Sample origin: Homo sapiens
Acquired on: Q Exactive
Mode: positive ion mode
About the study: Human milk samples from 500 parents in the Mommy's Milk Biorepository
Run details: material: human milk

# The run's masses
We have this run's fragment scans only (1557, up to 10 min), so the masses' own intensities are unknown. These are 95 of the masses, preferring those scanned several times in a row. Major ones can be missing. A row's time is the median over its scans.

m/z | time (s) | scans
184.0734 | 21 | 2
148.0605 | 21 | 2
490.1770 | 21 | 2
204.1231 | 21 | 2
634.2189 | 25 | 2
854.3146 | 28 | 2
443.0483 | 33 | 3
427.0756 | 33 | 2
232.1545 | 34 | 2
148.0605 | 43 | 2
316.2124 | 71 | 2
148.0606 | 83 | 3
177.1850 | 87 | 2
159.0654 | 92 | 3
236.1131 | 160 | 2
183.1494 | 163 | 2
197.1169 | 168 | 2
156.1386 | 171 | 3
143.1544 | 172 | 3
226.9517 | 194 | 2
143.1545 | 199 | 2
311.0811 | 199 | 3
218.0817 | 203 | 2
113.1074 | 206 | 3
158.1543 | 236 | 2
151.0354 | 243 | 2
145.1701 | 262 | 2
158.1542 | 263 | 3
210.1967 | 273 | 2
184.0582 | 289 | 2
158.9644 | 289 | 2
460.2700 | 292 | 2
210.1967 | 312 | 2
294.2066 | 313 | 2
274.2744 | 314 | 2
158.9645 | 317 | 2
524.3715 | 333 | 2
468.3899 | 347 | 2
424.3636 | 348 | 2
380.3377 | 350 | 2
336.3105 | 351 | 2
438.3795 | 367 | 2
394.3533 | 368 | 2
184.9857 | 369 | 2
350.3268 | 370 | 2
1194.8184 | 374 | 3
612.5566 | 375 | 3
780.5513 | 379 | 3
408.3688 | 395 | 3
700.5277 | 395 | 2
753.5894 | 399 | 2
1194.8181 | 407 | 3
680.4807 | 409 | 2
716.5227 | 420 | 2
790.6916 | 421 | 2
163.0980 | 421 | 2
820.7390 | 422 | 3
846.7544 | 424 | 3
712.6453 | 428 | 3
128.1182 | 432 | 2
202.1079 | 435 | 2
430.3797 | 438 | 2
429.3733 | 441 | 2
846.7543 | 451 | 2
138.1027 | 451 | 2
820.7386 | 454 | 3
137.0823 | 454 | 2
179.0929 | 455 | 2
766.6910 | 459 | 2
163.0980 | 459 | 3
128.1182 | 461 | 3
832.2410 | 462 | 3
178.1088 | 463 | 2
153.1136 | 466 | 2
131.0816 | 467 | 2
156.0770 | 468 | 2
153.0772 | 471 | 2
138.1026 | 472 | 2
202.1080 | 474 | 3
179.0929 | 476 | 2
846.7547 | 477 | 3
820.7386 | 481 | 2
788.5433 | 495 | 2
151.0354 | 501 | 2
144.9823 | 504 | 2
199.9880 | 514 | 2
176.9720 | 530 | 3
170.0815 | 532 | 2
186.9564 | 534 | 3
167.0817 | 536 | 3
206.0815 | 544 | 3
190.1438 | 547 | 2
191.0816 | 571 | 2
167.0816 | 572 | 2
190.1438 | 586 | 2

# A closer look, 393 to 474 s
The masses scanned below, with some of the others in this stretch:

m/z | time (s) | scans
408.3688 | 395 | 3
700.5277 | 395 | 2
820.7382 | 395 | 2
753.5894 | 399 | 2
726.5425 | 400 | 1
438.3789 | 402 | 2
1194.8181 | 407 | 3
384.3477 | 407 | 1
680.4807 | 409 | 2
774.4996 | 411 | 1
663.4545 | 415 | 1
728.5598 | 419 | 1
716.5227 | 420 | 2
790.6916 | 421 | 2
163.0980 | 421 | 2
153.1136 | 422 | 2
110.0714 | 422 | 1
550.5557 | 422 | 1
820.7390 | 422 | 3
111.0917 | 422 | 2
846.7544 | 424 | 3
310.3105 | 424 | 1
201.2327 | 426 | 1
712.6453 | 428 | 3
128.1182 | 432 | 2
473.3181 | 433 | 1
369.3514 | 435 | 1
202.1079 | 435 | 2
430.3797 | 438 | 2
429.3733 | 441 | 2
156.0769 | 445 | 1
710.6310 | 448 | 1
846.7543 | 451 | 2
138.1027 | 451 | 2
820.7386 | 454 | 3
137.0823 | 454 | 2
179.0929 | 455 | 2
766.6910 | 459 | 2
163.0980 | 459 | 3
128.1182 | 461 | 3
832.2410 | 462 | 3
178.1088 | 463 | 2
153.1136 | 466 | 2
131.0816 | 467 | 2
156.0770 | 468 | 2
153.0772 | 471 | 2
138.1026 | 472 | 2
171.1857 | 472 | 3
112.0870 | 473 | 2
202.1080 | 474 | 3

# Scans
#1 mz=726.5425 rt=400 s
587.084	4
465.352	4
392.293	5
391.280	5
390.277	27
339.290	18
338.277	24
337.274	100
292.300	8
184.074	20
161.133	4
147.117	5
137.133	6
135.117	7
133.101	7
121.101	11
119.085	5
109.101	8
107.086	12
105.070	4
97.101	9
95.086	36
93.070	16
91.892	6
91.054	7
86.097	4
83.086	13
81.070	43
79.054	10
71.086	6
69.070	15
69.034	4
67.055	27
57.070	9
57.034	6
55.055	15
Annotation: Ion formula C41H77NO7P+; adduct and structure open. Likely class: Glycerophospholipids.

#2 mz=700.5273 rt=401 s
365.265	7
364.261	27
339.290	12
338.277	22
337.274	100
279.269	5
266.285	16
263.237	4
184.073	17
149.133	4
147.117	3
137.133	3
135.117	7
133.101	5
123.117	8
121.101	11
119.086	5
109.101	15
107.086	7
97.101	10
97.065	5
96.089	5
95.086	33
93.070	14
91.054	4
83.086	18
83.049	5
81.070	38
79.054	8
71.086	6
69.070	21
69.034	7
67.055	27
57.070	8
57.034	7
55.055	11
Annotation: Ion formula C39H75NO7P+; adduct and structure open. Likely class: Glycerophospholipids.

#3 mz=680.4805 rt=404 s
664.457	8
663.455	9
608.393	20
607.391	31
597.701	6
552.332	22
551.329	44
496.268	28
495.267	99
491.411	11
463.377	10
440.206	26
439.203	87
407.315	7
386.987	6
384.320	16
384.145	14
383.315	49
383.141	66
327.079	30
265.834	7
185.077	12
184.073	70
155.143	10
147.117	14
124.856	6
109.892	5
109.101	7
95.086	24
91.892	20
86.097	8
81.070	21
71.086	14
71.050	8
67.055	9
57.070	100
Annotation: Ion formula C42H67NO4P+; adduct and structure open. Likely class: Organic phosphoric acids and derivatives.

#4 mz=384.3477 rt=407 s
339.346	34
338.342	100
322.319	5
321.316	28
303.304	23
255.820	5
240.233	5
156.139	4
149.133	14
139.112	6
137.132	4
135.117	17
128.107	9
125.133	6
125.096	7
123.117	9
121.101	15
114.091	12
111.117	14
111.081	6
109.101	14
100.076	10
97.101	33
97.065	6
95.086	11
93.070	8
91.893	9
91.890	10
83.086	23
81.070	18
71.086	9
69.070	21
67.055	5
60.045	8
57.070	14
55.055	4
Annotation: Ion C23H46NO3+, likely [M+H]+ of C23H45NO3; structure open.
Structure candidates for C23H45NO3 [M+H]+, most likely first:
- 0.09 23-amino-23-oxotricosanoic acid, NC(=O)CCCCCCCCCCCCCCCCCCCCCC(=O)O
- 0.05 2-amino-8-oxotricosanoic acid, CCCCCCCCCCCCCCCC(=O)CCCCCC(N)C(=O)O
- 0.86 something else

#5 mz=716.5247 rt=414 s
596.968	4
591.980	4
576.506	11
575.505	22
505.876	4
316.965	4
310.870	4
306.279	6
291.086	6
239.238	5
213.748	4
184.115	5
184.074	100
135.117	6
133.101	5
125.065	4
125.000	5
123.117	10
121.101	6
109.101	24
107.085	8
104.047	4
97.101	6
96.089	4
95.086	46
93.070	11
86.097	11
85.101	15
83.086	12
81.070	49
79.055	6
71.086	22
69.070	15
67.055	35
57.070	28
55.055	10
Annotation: Ion formula C39H75NO8P+; adduct and structure open. Likely class: Glycerophospholipids.

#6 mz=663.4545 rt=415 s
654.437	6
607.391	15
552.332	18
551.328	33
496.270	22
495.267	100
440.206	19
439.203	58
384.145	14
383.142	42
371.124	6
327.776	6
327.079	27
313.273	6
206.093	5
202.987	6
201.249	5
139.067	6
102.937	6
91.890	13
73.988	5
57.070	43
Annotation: Formula C42H63O4P, ion [M+H]+. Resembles Tris(2,4-di-tert-butylphenyl)phosphate (CC(C)(C)c1ccc(OP(=O)(Oc2ccc(C(C)(C)C)cc2C(C)(C)C)Oc2ccc(C(C)(C)C)cc2C(C)(C)C)c(C(C)(C)C)c1) but not peak for peak; possibly an isomer. Class: Organic acids and derivatives > Organic phosphoric acids and derivatives.

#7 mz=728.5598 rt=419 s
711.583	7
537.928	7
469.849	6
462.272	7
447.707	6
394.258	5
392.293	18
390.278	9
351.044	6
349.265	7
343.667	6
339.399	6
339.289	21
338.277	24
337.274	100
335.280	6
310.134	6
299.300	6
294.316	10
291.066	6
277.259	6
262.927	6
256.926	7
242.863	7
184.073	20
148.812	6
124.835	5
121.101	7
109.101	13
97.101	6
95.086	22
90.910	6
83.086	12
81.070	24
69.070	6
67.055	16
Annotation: Ion formula C41H79NO7P+; adduct and structure open. Likely class: Glycerophospholipids.

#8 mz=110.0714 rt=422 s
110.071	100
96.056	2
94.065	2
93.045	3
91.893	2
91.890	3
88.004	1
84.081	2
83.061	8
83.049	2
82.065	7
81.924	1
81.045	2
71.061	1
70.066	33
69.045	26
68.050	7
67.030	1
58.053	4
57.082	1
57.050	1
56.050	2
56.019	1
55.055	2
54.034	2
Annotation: Fragment formulas: 93.045 C5H5N2+, 83.061 C4H7N2+, 70.066 C4H8N+, 69.045 C3H5N2+, 68.050 C4H6N+, 55.055 C4H7+. Ion formula C5H8N3+; adduct and structure open.

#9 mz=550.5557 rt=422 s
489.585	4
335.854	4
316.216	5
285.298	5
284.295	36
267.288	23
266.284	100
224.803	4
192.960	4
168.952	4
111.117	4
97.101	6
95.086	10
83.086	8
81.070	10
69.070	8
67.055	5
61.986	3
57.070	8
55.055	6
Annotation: Fragments: 284.295 C18H38NO+, 266.284 C18H36N+, 95.086 C7H11+, 81.070 C6H9+. Ion formula C36H72NO2+; adduct and structure open.
Structure candidates for C36H71NO2 [M+H]+, most likely first:
- 0.05 N-[(E,2S,3R)-3-hydroxyoctadec-4-en-2-yl]octadecanamide, CCCCCCCCCCCCCC=CC(O)C(C)NC(=O)CCCCCCCCCCCCCCCCC
- 0.05 N-[(Z)-18-hydroxyoctadec-9-enyl]octadecanamide, CCCCCCCCCCCCCCCCCC(=O)NCCCCCCCCC=CCCCCCCCCO
- 0.90 something else

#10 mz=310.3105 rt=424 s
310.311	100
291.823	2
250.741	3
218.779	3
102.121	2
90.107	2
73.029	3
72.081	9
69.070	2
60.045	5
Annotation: Ion C20H40NO+, likely [M+H]+ of C20H39NO; structure open.
Structure candidates for C20H39NO [M+H]+, most likely first:
- 0.46 1-Hexadecanoylpyrrolidine, CCCCCCCCCCCCCCCC(=O)N1CCCC1
- 0.54 something else

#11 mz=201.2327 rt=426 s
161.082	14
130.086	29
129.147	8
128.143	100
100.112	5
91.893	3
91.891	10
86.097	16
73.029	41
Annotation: Fragment formulas: 128.143 C8H18N+, 100.112 C6H14N+, 86.097 C5H12N+. Ion C12H29N2+, likely [M+H]+ of C12H28N2; structure open. Likely class: Organonitrogen compounds.
Structure candidates for C12H28N2 [M+H]+, most likely first:
- 0.41 N,N,N',N'-tetraethylbutane-1,4-diamine, CCN(CC)CCCCN(CC)CC
- 0.59 something else

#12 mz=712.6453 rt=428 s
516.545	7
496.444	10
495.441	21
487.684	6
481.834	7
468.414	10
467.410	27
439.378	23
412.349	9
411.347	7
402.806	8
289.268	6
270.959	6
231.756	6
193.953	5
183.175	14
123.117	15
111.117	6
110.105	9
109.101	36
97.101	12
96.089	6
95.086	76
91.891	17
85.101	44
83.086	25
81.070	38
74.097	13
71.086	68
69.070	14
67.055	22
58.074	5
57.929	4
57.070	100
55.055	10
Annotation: Ion formula C43H86NO6+; adduct and structure open.

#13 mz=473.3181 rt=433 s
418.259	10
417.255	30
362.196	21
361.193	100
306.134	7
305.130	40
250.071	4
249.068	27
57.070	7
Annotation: Ion C29H46O3P+, likely [M+H]+ of C29H45O3P; structure open. Likely class: Benzene and substituted derivatives.
Structure candidates for C29H45O3P [M+H]+, most likely first:
- 0.25 CC(C)(C)c1ccc(OP(C)(=O)Oc2ccc(C(C)(C)C)cc2C(C)(C)C)c(C(C)(C)C)c1
- 0.14 bis(2,4-ditert-butylphenyl) methyl phosphite, COP(Oc1ccc(C(C)(C)C)cc1C(C)(C)C)Oc1ccc(C(C)(C)C)cc1C(C)(C)C
- 0.11 Cc1cc(C(C)(C)C)c(OP(O)Oc2ccc(C(C)(C)C)cc2C(C)(C)C)c(C(C)(C)C)c1
- 0.50 something else

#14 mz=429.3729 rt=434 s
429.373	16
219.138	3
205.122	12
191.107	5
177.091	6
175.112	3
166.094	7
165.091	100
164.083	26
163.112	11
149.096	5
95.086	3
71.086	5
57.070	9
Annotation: Ion formula C29H49O2+; adduct and structure open. Likely class: Prenol lipids.
Structure candidates for C29H48O2 [M+H]+, most likely first:
- 0.26 Cc1c(C)c2c(c(C)c1O)CCC(C)(C=CCC(C)CCCC(C)CCCC(C)C)O2
- 0.74 something else

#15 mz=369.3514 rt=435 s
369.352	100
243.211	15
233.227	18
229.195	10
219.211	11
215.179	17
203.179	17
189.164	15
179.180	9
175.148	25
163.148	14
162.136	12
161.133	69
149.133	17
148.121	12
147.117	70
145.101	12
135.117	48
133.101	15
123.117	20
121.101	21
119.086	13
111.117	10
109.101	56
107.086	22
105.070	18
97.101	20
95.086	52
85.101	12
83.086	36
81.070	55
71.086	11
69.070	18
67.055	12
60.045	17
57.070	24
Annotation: Assigned product ions: 161.133 C12H17+, 147.117 C11H15+, 109.101 C8H13+, 81.070 C6H9+. Ion formula C27H45+; adduct and structure open.

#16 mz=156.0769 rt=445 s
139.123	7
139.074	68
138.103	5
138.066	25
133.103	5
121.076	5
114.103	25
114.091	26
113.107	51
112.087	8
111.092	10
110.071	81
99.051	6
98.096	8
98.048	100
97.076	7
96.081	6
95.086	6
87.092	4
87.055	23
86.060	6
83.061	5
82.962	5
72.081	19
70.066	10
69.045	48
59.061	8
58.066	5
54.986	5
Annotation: Ion C6H10N3O2+, likely [M+H]+ of C6H9N3O2; structure open.

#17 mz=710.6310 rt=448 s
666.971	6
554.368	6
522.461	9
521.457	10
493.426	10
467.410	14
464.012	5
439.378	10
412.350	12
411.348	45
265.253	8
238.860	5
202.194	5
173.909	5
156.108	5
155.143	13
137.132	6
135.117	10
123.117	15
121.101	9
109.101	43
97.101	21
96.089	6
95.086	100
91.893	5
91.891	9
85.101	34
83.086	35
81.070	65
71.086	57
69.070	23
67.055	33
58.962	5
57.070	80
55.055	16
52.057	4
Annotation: Ion C43H84NO6+, likely [M+NH4]+ of C43H80O6; structure open. Likely class: Glycerolipids.

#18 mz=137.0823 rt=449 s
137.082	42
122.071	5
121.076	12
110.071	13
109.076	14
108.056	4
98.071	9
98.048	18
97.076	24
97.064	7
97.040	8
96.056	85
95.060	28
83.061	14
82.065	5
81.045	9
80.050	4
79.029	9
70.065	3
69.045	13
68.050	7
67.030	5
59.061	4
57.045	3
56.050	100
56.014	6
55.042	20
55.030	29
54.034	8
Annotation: Ion formula C6H9N4+; adduct and structure open.

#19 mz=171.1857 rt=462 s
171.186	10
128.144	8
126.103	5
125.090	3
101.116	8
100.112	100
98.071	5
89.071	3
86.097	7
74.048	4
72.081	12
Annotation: Ion formula C10H23N2+; adduct and structure open.

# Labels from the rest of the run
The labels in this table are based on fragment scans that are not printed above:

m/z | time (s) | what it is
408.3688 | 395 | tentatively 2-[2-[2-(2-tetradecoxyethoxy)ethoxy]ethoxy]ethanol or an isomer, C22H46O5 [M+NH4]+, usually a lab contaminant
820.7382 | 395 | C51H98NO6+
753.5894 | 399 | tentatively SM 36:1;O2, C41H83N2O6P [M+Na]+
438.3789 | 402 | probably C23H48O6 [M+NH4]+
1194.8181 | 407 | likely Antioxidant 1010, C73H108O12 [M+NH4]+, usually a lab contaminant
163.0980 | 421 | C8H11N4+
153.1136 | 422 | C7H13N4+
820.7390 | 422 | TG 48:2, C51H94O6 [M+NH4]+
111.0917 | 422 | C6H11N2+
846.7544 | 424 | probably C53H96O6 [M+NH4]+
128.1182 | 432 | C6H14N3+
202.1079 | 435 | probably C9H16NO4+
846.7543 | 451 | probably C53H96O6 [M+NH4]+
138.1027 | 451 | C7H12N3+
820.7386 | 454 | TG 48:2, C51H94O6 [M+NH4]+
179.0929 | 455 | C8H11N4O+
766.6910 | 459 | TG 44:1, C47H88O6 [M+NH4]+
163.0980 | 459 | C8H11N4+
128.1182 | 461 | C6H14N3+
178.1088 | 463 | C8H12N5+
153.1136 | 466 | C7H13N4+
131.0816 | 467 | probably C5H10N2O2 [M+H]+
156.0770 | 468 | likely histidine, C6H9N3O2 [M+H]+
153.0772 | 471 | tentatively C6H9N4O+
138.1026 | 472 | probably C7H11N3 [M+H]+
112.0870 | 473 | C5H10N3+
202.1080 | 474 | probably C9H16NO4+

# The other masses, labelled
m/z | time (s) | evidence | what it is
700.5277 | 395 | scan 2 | C39H75NO7P+
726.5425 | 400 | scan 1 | C41H77NO7P+
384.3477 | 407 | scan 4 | probably C23H45NO3 [M+H]+
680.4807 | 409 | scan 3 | C42H67NO4P+
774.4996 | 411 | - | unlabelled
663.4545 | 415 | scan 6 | tentatively Tris(2,4-di-tert-butylphenyl)phosphate or an isomer, C42H63O4P [M+H]+, usually a lab contaminant
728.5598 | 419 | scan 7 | C41H79NO7P+
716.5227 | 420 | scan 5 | C39H75NO8P+
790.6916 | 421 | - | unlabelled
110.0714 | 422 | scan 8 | C5H8N3+
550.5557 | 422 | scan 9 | C36H72NO2+
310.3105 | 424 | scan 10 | probably C20H39NO [M+H]+
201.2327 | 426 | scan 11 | probably C12H28N2 [M+H]+
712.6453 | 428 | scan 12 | C43H86NO6+
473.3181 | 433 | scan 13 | probably C29H45O3P [M+H]+
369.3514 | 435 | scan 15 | C27H45+
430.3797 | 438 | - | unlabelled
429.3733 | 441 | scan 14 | C29H49O2+
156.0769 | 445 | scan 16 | probably C6H9N3O2 [M+H]+
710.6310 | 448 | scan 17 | probably C43H80O6 [M+NH4]+
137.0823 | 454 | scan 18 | C6H9N4+
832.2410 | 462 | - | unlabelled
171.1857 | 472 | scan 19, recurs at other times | C10H23N2+ (perhaps background, or a peak's tail)